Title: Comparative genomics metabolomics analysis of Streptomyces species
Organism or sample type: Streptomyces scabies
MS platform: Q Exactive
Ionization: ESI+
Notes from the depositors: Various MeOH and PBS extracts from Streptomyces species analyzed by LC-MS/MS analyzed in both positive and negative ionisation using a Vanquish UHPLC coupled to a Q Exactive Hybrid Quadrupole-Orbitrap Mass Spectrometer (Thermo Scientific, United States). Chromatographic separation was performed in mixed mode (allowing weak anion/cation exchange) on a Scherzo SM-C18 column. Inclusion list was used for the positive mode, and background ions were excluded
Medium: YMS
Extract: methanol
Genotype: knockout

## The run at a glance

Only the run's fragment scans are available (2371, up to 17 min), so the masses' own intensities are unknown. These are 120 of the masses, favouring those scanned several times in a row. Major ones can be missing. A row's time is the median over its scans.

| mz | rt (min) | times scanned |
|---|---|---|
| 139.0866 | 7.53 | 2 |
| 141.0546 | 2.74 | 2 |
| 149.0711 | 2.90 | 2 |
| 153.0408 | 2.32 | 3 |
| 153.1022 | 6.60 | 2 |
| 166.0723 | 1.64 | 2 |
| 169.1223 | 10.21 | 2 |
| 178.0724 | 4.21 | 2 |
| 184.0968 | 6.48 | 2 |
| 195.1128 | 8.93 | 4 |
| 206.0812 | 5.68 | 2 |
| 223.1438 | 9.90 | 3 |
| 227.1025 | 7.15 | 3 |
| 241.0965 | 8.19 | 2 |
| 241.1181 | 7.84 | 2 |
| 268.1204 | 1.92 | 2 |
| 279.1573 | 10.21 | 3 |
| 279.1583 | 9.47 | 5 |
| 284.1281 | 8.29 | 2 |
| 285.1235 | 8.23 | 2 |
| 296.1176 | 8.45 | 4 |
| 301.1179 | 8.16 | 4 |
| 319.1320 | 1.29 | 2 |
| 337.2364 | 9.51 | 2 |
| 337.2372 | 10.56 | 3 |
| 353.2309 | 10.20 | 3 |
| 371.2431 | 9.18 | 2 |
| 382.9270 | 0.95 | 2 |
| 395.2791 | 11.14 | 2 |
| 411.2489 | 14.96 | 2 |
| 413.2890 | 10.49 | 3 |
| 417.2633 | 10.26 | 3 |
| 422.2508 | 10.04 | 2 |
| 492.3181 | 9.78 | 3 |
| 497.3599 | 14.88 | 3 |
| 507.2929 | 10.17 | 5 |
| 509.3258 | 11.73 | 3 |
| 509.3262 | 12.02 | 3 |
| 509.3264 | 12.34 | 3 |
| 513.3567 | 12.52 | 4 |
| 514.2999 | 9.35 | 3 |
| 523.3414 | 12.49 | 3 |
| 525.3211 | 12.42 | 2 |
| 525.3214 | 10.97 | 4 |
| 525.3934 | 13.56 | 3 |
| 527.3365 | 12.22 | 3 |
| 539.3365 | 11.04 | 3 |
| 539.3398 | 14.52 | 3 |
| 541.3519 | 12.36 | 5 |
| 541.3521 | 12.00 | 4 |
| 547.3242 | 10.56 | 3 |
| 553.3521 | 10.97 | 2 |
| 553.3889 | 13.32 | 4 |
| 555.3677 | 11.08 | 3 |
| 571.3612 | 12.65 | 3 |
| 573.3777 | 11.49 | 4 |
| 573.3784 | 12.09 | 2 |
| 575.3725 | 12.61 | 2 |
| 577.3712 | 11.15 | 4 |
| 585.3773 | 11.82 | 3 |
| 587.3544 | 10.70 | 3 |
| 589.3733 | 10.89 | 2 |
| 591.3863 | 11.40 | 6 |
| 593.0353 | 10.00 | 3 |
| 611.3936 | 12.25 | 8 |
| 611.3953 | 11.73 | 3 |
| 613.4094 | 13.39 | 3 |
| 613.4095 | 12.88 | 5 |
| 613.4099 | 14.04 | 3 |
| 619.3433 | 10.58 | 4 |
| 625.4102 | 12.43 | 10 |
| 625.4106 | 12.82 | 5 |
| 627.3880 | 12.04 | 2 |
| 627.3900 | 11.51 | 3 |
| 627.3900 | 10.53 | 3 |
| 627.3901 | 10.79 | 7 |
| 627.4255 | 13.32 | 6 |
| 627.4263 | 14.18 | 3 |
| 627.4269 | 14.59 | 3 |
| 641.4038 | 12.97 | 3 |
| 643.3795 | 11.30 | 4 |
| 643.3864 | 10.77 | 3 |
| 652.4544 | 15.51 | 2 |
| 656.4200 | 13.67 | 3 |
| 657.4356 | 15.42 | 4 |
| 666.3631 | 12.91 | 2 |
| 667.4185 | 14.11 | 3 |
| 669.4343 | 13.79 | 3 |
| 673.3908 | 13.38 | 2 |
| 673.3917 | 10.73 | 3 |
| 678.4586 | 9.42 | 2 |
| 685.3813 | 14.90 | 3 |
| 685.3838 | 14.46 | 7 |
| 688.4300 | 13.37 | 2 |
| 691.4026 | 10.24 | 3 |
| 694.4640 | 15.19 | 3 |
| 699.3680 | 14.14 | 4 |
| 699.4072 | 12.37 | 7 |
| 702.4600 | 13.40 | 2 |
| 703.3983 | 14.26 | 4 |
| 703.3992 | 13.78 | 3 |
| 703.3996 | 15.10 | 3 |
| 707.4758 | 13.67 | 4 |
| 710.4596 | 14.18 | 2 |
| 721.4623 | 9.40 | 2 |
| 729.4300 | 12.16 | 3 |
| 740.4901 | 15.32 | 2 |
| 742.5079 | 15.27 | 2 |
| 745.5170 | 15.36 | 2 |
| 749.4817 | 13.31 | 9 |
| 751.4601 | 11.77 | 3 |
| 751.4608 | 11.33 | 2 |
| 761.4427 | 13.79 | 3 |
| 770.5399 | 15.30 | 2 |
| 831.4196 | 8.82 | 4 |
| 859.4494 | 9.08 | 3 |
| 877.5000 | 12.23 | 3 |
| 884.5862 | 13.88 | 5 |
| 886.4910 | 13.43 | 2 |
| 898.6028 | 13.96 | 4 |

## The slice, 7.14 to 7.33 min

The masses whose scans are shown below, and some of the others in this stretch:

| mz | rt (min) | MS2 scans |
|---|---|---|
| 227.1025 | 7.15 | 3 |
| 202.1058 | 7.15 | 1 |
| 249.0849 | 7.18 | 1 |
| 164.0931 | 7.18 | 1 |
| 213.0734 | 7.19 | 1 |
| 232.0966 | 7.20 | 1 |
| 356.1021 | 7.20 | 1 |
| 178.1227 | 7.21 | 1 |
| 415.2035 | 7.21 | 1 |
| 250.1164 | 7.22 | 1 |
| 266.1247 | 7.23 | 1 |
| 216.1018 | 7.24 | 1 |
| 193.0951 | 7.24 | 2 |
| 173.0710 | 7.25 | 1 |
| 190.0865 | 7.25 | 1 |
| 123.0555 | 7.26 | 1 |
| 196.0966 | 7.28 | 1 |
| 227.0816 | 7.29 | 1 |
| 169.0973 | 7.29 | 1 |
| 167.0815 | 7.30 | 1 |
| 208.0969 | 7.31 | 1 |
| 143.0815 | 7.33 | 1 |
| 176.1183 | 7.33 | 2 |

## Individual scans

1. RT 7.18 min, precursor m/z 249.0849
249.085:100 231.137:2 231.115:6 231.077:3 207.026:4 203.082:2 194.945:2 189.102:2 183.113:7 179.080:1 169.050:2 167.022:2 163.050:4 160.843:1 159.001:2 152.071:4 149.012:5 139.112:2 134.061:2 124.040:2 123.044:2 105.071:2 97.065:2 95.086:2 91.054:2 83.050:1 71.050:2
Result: Best ion formula, uncertain: C10H14N2NaO4+. Likely class: Carboxylic acids and derivatives. Another ion of the same compound would help confirm this.
Fragment ions:
- 71.050 C4H7O+
- 83.050 C5H7O+
- 91.054 C7H7+
- 95.086 C7H11+
- 97.065 C6H9O+
- 105.071 C8H9+
- 123.044 C7H7O2+
- 124.040 C6H6NO2+
- 134.061 C8H8NO+
- 152.071 C8H10NO2+ (loss of C2H4NNaO2)
- 163.050 C8H7N2O2+
- 169.050 C8H9O4+ (loss of C2H5N2Na)
- 179.080 C7H12N2NaO2+ (loss of C3H2O2)
- 249.085 precursor

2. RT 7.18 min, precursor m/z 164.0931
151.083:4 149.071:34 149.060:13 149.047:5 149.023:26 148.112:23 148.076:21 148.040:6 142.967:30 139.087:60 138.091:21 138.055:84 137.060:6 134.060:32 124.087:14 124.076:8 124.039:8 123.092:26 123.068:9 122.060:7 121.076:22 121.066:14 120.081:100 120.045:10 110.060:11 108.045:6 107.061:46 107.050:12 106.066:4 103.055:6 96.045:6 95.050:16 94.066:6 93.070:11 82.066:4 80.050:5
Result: Mass differences fit 3 H2O to 110.060. Fragments with one fitting formula: 124.076 C7H10NO+, 123.092 C7H11N2+, 122.060 C7H8NO+, 121.076 C7H9N2+, 120.081 C8H10N+, 110.060 C6H8NO+, 108.045 C6H6NO+, 107.061 C6H7N2+, 107.050 C7H7O+, 103.055 C8H7+, 96.045 C5H6NO+, 95.050 C6H7O+, 94.066 C6H8N+, 93.070 C7H9+. Often a marker: 120.081 (phenylalanine immonium); isomers are possible. No formula scored well. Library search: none.

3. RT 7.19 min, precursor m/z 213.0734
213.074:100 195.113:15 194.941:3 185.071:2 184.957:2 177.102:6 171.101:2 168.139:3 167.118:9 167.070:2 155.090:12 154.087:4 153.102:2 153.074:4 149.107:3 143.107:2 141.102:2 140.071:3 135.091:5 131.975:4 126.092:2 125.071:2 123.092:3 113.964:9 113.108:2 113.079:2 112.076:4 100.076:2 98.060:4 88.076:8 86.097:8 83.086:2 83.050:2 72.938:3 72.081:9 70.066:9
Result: Fragments with one fitting formula: 140.071 C7H10NO2+, 83.086 C6H11+, 83.050 C5H7O+. No formula scored well. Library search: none.

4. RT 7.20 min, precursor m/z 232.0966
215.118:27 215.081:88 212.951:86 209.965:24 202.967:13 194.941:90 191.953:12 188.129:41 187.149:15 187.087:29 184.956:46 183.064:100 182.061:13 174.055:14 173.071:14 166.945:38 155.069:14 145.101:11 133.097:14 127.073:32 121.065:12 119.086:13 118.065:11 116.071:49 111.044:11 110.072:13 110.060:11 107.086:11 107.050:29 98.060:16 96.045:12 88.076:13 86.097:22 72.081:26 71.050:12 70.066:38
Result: Fragments with one fitting formula: 173.071 C10H9N2O+, 145.101 C11H13+, 121.065 C8H9O+, 118.065 C8H8N+, 116.071 C5H10NO2+, 111.044 C6H7O2+, 110.072 C5H8N3+, 110.060 C6H8NO+, 107.086 C8H11+, 107.050 C7H7O+, 98.060 C5H8NO+, 96.045 C5H6NO+, 88.076 C4H10NO+, 86.097 C5H12N+, 72.081 C4H10N+. Often a marker: 86.097 (leucine or isoleucine immonium); isomers are possible. No formula scored well. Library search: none.

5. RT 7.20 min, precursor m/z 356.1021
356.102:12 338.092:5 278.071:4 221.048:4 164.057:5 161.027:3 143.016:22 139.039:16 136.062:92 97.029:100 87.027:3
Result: Candidate ion formulas, none certain: C13H18N5O5S+ 0.72. The first would be C13H17N5O5S as [M+H]+. Assuming C13H18N5O5S+: fragments: 338.092 C13H16N5O4S+, 278.071 C11H12N5O2S+, 143.016 C6H7O2S+, 139.039 C7H7O3+, 136.062 C5H6N5+, 97.029 C5H5O2+. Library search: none.

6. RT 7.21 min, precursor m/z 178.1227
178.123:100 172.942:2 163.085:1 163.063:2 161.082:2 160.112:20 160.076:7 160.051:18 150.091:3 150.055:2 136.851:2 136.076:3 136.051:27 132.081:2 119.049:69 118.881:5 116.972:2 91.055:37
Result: Likely formula C11H15NO ([M+H]+, ion C11H16NO+).
Fragment ions:
- 91.055 C7H7+ (loss of C4H9NO)
- 119.049 C8H7O+ (loss of C3H9N)
- 136.076 C8H10NO+ (loss of C3H6)
- 150.091 C9H12NO+ (loss of C2H4)
- 160.112 C11H14N+ (loss of H2O)
- 178.123 precursor

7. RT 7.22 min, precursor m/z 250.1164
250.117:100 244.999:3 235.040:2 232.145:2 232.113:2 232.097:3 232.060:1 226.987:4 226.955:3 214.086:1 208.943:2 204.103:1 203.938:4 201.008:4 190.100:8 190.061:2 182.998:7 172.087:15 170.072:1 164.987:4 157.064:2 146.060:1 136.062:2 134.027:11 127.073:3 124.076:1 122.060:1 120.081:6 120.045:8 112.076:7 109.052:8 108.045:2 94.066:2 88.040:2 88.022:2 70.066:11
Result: Likely formula C10H17N3O3 ([M+Na]+, ion C10H17N3NaO3+). Likely class: Carboxylic acids and derivatives. Another ion of the same compound would help confirm this.
Fragment ions:
- 70.066 C4H8N+
- 88.040 C3H6NO2+
- 94.066 C6H8N+
- 108.045 C6H6NO+
- 109.052 C6H7NO+•
- 112.076 C6H10NO+
- 120.045 C7H6NO+
- 120.081 C8H10N+
- 122.060 C7H8NO+
- 124.076 C7H10NO+
- 127.073 C5H12NaO2+
- 146.060 C9H8NO+
- 172.087 C10H10N3+
- 190.061 C9H11NaO3+•
- 250.117 precursor

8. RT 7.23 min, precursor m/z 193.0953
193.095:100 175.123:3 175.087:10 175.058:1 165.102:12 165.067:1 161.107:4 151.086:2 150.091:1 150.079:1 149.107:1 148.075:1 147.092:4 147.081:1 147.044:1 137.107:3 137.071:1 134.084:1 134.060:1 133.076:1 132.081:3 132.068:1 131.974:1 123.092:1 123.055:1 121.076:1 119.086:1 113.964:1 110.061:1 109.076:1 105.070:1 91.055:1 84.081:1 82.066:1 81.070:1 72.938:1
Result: Fragments with one fitting formula: 165.102 C9H13N2O+, 161.107 C10H13N2+, 151.086 C8H11N2O+, 150.091 C9H12NO+, 147.092 C9H11N2+, 137.107 C8H13N2+, 133.076 C8H9N2+, 132.081 C9H10N+, 123.092 C7H11N2+, 121.076 C7H9N2+, 109.076 C6H9N2+, 82.066 C5H8N+. No formula scored well. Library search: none.

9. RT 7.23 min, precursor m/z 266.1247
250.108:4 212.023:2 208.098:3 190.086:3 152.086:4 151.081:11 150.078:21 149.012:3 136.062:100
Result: Best ion formula, uncertain: C11H16N5O3+.
Fragment ions:
- 136.062 C5H6N5+
- 150.078 C6H8N5+

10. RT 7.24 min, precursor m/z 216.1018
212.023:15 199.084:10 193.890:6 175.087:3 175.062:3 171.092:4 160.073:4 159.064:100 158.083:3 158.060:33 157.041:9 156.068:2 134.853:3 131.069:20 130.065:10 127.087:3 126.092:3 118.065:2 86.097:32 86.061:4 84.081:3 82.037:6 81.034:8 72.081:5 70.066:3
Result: Likely formula C13H13NO2 ([M+H]+, ion C13H14NO2+). Much of the strong signal is not assigned to this ion.

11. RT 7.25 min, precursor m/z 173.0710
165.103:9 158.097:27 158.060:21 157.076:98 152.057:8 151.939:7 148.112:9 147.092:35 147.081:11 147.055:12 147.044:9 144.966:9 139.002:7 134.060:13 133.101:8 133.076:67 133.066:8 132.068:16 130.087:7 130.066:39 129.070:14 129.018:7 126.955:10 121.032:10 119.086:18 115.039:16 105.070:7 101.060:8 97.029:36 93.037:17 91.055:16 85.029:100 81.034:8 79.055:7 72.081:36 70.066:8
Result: Composition C10H9N2O+; not identified further. A better scan would help confirm this. Much of the strong signal is not assigned to this ion.

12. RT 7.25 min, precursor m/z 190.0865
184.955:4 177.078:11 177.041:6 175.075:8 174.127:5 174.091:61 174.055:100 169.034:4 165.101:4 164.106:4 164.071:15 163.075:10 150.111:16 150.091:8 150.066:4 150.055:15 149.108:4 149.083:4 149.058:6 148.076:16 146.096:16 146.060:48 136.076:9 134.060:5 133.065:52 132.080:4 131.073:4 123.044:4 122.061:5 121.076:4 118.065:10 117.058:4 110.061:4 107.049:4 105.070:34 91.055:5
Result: Composition C11H12NO2+; not identified further.
Fragment ions:
- 91.055 C7H7+ (loss of C4H5NO2)
- 105.070 C8H9+ (loss of C3H3NO2)
- 118.065 C8H8N+ (loss of C3H4O2)
- 122.061 C7H8NO+ (loss of C4H4O)
- 123.044 C7H7O2+ (loss of C4H5N)
- 132.080 C9H10N+ (loss of C2H2O2)
- 133.065 C9H9O+ (loss of C2H3NO)
- 134.060 C8H8NO+ (loss of C3H4O)
- 136.076 C8H10NO+ (loss of C3H2O)
- 146.060 C9H8NO+ (loss of C2H4O)
- 146.096 C10H12N+ (loss of CO2)
- 148.076 C9H10NO+ (loss of C2H2O)
- 150.055 C8H8NO2+ (loss of C3H4)
- 164.071 C9H10NO2+ (loss of C2H2)
- 174.055 C10H8NO2+ (loss of CH4)
- 177.078 C10H11NO2+•

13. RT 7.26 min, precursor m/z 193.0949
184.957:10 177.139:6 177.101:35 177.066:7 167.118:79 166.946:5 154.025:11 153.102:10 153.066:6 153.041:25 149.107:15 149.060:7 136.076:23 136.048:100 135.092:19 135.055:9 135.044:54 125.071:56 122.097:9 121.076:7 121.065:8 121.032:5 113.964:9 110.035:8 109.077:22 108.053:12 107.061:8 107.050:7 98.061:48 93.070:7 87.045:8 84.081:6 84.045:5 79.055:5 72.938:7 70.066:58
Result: Composition C8H14N2NaO2+; not identified further. Another ion of the same compound would help confirm this. Much of the strong signal is not assigned to this ion.

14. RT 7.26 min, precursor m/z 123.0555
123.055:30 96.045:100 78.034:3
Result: Likely formula C6H6N2O ([M+H]+, ion C6H7N2O+). Likely class: Pyridines and derivatives.
Fragment ions:
- 96.045 C5H6NO+ (loss of HCN)
- 123.055 precursor
Possible structures for C6H6N2O [M+H]+ (probability):
- Nicotinamide, NC(=O)c1cccnc1 0.25
- Picolinamide, NC(=O)c1ccccn1 0.11
- not listed 0.64

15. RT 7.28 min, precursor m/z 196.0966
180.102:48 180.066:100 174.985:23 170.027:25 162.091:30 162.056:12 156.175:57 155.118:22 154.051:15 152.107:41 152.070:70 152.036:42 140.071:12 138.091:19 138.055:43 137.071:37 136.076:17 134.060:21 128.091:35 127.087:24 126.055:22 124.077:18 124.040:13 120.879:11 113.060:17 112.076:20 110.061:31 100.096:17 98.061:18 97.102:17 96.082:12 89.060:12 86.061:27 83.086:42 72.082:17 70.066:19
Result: Composition C10H14NO3+; not identified further.
Fragment ions:
- 70.066 C4H8N+
- 72.082 C4H10N+
- 83.086 C6H11+
- 86.061 C4H8NO+
- 89.060 C4H9O2+
- 96.082 C6H10N+
- 97.102 C7H13+ (loss of C3HNO3)
- 98.061 C5H8NO+ (loss of C5H6O2)
- 110.061 C6H8NO+ (loss of C4H6O2)
- 112.076 C6H10NO+ (loss of C4H4O2)
- 113.060 C6H9O2+ (loss of C4H5NO)
- 124.040 C6H6NO2+ (loss of C4H8O)
- 124.077 C7H10NO+ (loss of C3H4O2)
- 126.055 C6H8NO2+ (loss of C4H6O)
- 134.060 C8H8NO+ (loss of C2H6O2)
- 136.076 C8H10NO+ (loss of C2H4O2)
- 138.055 C7H8NO2+ (loss of C3H6O)
- 138.091 C8H12NO+ (loss of C2H2O2)
- 140.071 C7H10NO2+ (loss of C3H4O)
- 152.070 C8H10NO2+ (loss of C2H4O)
- 152.107 C9H14NO+ (loss of CO2)
- 154.051 C7H8NO3+ (loss of C3H6)
- 162.056 C9H8NO2+
- 180.066 C9H10NO3+ (loss of CH4)

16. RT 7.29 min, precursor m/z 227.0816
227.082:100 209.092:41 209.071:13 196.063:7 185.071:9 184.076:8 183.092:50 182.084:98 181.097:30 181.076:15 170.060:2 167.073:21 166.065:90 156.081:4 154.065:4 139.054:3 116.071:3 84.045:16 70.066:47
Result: Likely formula C13H10N2O2 ([M+H]+, ion C13H11N2O2+).
Fragment ions:
- 84.045 C4H6NO+
- 154.065 C11H8N+ (loss of C2H3NO2)
- 156.081 C11H10N+ (loss of C2HNO2)
- 166.065 C12H8N+ (loss of CH3NO2)
- 167.073 C12H9N+•
- 181.076 C12H9N2+ (loss of CH2O2)
- 182.084 C12H10N2+•
- 183.092 C12H11N2+ (loss of CO2)
- 184.076 C12H10NO+ (loss of HNCO)
- 185.071 C11H9N2O+ (loss of C2H2O)
- 209.071 C13H9N2O+ (loss of H2O)
- 227.082 precursor
Possible structures for C13H10N2O2 [M+H]+ (probability):
- 3,6-dihydroazepino[4,5-b]indole-9-carboxylic acid, O=C(O)c1ccc2[nH]c3c(c2c1)C=CNC=C3 0.14
- Nc1ccc2[nH]c3ccc(C(=O)O)cc3c2c1 (in silico) 0.07
- 7-amino-9H-carbazole-2-carboxylic acid, Nc1ccc2c(c1)[nH]c1cc(C(=O)O)ccc12 0.06
- 1-amino-9H-carbazole-3-carboxylic acid, Nc1cc(C(=O)O)cc2c1[nH]c1ccccc12 0.05
- not listed 0.68

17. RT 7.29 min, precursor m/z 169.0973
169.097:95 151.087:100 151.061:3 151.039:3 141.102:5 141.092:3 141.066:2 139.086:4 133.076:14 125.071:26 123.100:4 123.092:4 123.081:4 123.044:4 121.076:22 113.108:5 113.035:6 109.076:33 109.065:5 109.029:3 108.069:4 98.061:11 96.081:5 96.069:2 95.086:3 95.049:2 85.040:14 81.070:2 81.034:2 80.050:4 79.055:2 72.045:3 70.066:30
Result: Likely formula C8H12N2O2 ([M+H]+, ion C8H13N2O2+).
Fragment ions:
- 70.066 C4H8N+ (loss of C4H5NO2)
- 85.040 C3H5N2O+ (loss of C5H8O)
- 96.081 C6H10N+ (loss of C2H3NO2)
- 98.061 C5H8NO+ (loss of C3H5NO)
- 109.065 C7H9O+ (loss of CH4N2O)
- 109.076 C6H9N2+ (loss of C2H4O2)
- 113.035 C4H5N2O2+ (loss of C4H8)
- 113.108 C6H13N2+ (loss of C2O2)
- 121.076 C7H9N2+ (loss of CH4O2)
- 125.071 C6H9N2O+ (loss of C2H4O)
- 133.076 C8H9N2+ (loss of 2 H2O)
- 141.102 C7H13N2O+ (loss of CO)
- 151.087 C8H11N2O+ (loss of H2O)
- 169.097 precursor

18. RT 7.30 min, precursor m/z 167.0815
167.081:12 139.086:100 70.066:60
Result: Composition C8H11N2O2+; not identified further.
Fragment ions:
- 70.066 C4H8N+ (loss of C4H3NO2)
- 139.086 C7H11N2O+ (loss of CO)
- 167.081 precursor
Possible structures for C8H10N2O2 [M+H]+ (probability):
- C=C1NC(=O)C2CCCN2C1=O 0.29
- not listed 0.71

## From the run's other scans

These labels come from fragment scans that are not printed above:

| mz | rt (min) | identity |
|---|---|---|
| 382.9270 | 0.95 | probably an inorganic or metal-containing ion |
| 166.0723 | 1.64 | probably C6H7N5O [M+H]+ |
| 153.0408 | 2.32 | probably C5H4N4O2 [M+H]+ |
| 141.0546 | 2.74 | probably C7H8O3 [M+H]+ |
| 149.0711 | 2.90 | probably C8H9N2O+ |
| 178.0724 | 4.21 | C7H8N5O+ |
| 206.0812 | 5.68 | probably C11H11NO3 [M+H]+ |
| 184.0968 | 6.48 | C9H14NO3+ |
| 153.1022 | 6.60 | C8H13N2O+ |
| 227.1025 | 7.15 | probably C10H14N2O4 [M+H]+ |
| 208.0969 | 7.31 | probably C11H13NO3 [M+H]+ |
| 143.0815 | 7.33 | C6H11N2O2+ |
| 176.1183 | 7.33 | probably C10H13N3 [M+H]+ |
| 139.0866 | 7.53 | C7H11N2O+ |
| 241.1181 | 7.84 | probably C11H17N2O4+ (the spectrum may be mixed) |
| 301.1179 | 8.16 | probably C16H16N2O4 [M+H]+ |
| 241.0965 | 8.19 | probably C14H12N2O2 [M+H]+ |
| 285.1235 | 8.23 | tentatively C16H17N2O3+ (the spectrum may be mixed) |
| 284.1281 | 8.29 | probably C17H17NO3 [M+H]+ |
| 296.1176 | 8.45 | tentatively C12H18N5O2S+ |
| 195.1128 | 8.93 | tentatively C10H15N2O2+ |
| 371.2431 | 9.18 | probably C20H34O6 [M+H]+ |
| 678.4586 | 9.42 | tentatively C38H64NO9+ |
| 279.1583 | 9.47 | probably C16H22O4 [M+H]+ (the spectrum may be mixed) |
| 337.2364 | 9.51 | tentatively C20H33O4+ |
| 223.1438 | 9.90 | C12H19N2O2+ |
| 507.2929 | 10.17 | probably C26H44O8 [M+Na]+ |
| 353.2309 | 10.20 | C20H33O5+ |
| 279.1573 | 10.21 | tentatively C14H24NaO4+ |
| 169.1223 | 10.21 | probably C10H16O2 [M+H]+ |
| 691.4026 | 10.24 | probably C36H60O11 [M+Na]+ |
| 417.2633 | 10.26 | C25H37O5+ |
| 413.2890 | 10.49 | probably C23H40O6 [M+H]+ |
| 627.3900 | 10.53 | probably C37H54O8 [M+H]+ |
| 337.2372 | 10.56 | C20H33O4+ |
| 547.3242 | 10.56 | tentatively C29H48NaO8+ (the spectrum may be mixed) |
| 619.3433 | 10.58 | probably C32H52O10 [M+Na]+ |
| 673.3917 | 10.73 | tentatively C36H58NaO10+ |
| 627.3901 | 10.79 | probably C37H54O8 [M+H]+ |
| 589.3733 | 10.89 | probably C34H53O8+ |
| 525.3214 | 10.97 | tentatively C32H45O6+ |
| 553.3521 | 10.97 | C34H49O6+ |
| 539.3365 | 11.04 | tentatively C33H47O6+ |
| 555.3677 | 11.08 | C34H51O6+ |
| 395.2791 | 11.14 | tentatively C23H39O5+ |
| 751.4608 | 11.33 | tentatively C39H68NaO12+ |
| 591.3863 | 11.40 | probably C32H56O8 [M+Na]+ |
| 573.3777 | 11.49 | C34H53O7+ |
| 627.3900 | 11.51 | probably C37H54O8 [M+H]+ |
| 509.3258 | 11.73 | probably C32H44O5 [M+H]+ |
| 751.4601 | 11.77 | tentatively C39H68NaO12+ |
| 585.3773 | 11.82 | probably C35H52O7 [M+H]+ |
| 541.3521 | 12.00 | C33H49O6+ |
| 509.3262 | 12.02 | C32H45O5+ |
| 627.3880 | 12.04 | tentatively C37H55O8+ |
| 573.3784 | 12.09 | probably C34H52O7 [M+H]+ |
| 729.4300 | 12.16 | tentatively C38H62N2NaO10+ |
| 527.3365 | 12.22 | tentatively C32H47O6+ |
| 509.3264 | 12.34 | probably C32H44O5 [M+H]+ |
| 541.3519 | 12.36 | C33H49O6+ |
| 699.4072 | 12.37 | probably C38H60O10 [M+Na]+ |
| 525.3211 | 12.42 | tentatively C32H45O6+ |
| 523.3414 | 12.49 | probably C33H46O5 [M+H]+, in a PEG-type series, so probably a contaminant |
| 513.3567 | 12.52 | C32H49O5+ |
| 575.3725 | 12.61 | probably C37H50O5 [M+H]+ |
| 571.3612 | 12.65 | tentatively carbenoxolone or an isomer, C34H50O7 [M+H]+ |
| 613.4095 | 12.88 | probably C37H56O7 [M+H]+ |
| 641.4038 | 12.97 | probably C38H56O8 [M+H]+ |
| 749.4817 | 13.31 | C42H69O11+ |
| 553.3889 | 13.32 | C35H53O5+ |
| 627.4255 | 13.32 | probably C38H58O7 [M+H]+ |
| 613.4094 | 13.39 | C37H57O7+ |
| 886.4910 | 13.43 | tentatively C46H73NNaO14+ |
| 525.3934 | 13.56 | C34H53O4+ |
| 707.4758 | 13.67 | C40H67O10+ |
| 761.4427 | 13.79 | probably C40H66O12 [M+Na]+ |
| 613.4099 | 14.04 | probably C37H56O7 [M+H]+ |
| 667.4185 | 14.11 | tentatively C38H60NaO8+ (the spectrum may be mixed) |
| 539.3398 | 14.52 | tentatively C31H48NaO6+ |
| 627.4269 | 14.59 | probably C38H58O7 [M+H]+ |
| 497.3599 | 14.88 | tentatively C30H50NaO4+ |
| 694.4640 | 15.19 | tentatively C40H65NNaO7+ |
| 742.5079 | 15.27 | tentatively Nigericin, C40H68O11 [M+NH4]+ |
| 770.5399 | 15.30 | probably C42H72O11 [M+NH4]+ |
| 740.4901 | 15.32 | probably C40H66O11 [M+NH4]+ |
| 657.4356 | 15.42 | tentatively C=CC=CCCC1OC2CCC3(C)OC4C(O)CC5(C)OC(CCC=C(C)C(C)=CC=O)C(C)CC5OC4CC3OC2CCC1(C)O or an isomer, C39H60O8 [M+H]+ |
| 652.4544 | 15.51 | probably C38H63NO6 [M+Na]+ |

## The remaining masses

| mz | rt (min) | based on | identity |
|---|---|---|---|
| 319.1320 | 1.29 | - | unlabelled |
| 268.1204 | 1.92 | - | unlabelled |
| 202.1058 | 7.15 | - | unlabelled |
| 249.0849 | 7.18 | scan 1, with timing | probably [M+Na]+ of the molecule that gives 227.1025 (C10H14N2O4) |
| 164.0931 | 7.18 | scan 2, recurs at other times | unlabelled (perhaps background, or a peak's tail) |
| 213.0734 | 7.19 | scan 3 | unlabelled |
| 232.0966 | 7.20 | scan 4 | unlabelled |
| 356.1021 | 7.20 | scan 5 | unlabelled |
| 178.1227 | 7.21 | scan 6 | probably C11H15NO [M+H]+ |
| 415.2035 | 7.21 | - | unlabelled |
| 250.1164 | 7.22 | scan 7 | probably C10H17N3O3 [M+Na]+ |
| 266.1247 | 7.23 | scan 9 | tentatively C11H16N5O3+ |
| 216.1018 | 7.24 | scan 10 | probably C13H13NO2 [M+H]+ (the spectrum may be mixed) |
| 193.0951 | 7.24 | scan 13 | probably C8H14N2NaO2+ (the spectrum may be mixed) |
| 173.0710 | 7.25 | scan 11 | probably C10H9N2O+ (the spectrum may be mixed) |
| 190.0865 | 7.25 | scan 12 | C11H12NO2+ |
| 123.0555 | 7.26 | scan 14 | probably C6H6N2O [M+H]+ |
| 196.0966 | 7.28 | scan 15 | C10H14NO3+ |
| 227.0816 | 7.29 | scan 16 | probably C13H10N2O2 [M+H]+ |
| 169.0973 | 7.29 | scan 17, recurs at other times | probably C8H12N2O2 [M+H]+ (perhaps background, or a peak's tail) |
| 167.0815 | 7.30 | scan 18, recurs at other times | C8H11N2O2+ (perhaps background, or a peak's tail) |
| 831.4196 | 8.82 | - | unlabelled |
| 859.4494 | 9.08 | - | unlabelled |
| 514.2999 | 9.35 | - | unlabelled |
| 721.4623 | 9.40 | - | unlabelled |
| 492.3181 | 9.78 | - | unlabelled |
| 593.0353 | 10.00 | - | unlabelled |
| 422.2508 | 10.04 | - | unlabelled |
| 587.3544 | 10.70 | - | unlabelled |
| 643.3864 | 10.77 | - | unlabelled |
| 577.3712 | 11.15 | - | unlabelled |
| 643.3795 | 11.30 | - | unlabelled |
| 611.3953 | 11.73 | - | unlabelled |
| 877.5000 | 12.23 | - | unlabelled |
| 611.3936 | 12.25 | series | probably an ethoxylated polymer, in a series 44.026 Da apart in neutral mass |
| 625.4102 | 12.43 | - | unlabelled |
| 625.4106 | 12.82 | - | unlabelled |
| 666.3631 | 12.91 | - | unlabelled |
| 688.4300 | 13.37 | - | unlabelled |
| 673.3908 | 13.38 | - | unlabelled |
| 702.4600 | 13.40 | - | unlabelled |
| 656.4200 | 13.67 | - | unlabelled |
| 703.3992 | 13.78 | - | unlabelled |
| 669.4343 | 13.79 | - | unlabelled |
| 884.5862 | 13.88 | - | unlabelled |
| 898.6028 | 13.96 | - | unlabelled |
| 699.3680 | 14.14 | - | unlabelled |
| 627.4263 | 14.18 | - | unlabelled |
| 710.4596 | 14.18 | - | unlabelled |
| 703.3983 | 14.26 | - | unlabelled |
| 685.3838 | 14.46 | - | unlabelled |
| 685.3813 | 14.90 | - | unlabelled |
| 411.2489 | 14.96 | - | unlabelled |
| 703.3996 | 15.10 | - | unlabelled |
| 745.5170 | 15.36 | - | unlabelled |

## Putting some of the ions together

- At 7.15 min, 2 masses probably come from one molecule, C10H14N2O4: 227.1025 [M+H]+ and 249.0849 [M+Na]+.